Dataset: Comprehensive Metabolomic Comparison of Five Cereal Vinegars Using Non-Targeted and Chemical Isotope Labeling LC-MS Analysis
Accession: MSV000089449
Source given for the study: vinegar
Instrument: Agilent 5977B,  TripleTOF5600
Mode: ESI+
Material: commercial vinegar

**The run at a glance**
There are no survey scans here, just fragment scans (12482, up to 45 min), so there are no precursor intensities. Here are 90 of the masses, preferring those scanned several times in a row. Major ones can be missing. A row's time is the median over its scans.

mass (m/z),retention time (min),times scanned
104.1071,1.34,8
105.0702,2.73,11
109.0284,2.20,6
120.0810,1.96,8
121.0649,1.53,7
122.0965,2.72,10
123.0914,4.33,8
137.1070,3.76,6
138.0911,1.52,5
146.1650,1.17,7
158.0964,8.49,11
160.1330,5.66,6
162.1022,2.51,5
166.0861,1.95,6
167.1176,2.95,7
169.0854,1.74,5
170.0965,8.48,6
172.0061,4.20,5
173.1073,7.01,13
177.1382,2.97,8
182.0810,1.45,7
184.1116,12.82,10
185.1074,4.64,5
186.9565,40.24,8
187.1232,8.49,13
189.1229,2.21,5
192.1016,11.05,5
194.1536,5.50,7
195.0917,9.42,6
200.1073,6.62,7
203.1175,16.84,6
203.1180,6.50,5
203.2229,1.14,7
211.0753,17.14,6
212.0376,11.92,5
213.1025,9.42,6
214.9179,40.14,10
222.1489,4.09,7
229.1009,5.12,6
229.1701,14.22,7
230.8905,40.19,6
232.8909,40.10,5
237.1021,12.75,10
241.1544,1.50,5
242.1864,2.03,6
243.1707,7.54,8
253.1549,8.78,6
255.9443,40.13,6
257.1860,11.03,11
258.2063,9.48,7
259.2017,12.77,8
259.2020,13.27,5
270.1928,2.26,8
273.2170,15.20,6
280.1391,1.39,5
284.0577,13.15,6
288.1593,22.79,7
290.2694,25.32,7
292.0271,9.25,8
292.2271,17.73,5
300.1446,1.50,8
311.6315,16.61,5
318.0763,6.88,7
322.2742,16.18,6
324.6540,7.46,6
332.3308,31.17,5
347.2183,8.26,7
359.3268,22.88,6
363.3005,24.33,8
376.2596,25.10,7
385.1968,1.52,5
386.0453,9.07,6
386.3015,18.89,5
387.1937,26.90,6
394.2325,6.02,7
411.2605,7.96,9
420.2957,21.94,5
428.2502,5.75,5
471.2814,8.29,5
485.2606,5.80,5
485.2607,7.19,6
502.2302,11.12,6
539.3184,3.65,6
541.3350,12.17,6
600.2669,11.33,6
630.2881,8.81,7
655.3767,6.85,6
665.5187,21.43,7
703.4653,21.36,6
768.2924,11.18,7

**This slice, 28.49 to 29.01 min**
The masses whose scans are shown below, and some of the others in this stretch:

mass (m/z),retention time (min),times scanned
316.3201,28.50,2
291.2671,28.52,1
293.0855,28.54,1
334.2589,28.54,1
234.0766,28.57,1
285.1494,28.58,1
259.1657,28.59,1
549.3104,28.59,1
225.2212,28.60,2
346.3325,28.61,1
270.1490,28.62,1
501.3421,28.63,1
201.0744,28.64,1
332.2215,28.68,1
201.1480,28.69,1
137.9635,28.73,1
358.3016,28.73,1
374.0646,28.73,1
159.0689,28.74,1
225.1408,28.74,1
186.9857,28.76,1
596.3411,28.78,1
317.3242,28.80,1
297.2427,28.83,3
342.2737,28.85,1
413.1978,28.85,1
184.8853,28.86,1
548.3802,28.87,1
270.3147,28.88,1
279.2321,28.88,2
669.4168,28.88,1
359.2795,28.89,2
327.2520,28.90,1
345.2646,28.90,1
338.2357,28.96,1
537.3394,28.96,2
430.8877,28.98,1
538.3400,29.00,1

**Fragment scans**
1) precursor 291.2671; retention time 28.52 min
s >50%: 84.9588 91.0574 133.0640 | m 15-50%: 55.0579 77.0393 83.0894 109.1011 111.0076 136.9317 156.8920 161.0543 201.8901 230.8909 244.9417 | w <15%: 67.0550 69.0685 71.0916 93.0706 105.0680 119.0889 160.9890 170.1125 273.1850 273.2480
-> Small ions: 109.1011 C8H13+, 93.0706 C7H9+, 77.0393 C6H5+, 67.0550 C5H7+.

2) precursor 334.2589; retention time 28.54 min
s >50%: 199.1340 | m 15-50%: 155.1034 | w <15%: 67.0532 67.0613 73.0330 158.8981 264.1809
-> Best ion formula, uncertain: C17H36NO5+. A better scan would help confirm this. Much of the strong signal is not assigned to this ion.

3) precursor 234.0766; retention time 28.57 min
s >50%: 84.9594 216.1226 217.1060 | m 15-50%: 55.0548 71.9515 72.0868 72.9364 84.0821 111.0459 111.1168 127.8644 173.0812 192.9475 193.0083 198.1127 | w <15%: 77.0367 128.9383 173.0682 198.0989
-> Small ions: 84.0821 C5H10N+, 55.0548 C4H7+.

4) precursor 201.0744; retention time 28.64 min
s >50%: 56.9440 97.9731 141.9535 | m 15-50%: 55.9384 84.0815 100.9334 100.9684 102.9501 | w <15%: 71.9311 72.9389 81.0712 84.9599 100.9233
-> No confident match or formula.

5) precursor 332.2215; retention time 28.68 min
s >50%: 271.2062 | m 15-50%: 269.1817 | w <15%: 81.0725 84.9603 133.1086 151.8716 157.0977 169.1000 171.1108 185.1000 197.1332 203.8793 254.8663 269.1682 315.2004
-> Best ion formula, uncertain: C20H30NO3+. (p = 0.73).
Assigned peaks:
m/z 271.2062 C19H27O+
m/z 197.1332 C15H17+

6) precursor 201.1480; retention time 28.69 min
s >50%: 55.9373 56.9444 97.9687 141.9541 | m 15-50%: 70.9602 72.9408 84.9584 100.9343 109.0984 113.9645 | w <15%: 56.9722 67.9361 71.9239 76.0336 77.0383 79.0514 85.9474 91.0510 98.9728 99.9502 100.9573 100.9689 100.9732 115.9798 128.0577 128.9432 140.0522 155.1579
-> Likely inorganic or metal-containing ion. (p = 0.80)

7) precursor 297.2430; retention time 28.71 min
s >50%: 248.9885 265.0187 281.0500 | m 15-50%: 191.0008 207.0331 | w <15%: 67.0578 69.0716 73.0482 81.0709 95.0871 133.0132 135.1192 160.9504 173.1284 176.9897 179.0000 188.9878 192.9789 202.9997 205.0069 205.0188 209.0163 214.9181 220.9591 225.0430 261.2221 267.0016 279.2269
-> Likely siloxane background ion. (p = 0.95)

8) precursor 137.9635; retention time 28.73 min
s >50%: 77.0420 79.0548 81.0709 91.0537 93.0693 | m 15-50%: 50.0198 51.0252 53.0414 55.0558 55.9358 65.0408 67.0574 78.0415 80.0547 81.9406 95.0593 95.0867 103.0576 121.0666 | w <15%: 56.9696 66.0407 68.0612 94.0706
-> Unassigned.

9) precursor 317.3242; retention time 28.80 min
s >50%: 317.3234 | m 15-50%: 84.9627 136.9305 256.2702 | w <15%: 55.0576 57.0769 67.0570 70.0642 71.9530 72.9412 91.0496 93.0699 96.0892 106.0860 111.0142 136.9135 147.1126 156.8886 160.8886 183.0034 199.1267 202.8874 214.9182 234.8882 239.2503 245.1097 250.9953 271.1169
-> Small ions: 106.0860 C4H12NO2+, 93.0699 C7H9+, 70.0642 C4H8N+.

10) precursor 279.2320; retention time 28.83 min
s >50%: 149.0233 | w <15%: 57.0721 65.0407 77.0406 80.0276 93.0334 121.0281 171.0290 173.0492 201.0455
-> Best ion formula, uncertain: C18H31O2+. The call may need more than this one scan. Much of the strong signal is not assigned to this ion.

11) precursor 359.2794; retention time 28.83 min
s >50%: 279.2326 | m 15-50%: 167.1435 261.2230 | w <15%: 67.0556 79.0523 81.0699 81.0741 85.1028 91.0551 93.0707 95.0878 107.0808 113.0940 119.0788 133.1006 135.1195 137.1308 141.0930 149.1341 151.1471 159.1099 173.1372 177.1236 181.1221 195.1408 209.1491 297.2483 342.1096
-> Best ion formula, uncertain: C20H39O5+. (p = 0.81).
Assigned peaks:
m/z 279.2326 C18H31O2+
m/z 261.2230 C18H29O+
m/z 181.1221 C11H17O2+
m/z 167.1435 C11H19O+
m/z 149.1341 C11H17+
m/z 133.1006 C10H13+
m/z 93.0707 C7H9+

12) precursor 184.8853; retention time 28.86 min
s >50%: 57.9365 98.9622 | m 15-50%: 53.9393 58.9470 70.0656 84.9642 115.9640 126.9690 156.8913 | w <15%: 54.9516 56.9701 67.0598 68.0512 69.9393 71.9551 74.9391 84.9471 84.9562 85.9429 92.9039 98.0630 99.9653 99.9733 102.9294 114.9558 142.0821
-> Likely inorganic or metal-containing ion. (p = 0.80)

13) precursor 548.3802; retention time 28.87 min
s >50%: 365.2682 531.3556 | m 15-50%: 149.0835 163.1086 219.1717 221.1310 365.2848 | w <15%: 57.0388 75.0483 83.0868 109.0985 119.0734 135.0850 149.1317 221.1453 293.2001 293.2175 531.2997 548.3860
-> Neutral losses: NH3 to 531.3556. Small ions: 83.0868 C6H11+.

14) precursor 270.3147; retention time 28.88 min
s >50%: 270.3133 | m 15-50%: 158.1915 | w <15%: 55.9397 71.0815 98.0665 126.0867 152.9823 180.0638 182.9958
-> Ranked ion formulas (unconfirmed): C18H40N+, score 0.23.

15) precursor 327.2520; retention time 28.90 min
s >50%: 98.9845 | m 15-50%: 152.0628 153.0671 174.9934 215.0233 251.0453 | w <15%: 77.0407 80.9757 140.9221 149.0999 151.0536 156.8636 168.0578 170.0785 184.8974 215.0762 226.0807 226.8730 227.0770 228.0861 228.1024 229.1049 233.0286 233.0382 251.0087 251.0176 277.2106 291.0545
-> Best ion formula, uncertain: C19H35O4+. This ion alone may not settle the call. Much of the strong signal is not assigned to this ion.

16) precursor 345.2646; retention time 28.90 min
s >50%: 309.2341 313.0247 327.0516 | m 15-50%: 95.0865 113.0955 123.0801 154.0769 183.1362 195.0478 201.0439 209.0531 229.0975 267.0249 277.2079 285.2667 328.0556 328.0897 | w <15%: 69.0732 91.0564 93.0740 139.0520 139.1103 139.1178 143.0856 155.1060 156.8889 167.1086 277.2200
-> Best ion formula, uncertain: C19H37O5+. A better scan would help confirm this. Much of the strong signal is not assigned to this ion.

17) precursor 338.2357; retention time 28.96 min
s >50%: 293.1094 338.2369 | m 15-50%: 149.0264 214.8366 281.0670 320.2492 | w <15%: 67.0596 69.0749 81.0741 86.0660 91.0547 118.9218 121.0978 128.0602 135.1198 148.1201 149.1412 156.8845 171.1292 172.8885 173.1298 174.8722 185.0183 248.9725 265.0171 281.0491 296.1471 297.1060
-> Small ions: 149.1412 C5H17N4O+, 91.0547 C7H7+.

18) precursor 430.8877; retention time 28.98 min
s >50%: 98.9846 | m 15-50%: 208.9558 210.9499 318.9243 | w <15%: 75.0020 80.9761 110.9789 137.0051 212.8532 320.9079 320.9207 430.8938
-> Likely inorganic or metal-containing ion. (p = 0.80)

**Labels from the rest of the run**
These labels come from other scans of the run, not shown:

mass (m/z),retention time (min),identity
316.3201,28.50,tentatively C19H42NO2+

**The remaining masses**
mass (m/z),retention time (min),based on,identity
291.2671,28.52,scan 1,not assigned
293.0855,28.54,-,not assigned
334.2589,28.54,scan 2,tentatively C17H36NO5+ (the spectrum may be mixed)
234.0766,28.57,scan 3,not assigned
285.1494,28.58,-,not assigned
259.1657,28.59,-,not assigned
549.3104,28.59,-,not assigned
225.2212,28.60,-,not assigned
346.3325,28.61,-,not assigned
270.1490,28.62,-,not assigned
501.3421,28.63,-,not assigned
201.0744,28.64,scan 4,not assigned
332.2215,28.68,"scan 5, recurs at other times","tentatively C20H30NO3+ (perhaps background, or a peak's tail)"
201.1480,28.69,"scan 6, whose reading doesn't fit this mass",not assigned
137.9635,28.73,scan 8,not assigned
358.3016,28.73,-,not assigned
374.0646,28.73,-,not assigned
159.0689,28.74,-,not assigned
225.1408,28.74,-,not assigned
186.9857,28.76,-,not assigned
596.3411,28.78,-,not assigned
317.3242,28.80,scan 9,not assigned
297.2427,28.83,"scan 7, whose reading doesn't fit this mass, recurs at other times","not assigned (perhaps background, or a peak's tail)"
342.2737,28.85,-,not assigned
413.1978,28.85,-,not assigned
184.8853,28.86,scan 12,probably an inorganic or metal-containing ion
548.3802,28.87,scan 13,not assigned
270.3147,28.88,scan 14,not assigned
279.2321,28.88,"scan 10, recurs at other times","tentatively C18H31O2+ (the spectrum may be mixed) (perhaps background, or a peak's tail)"
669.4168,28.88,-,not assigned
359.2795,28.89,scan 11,tentatively C20H39O5+
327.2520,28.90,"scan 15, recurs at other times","tentatively C19H35O4+ (the spectrum may be mixed) (perhaps background, or a peak's tail)"
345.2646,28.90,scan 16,tentatively C19H37O5+ (the spectrum may be mixed)
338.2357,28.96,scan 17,not assigned
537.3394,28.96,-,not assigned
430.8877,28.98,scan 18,probably an inorganic or metal-containing ion
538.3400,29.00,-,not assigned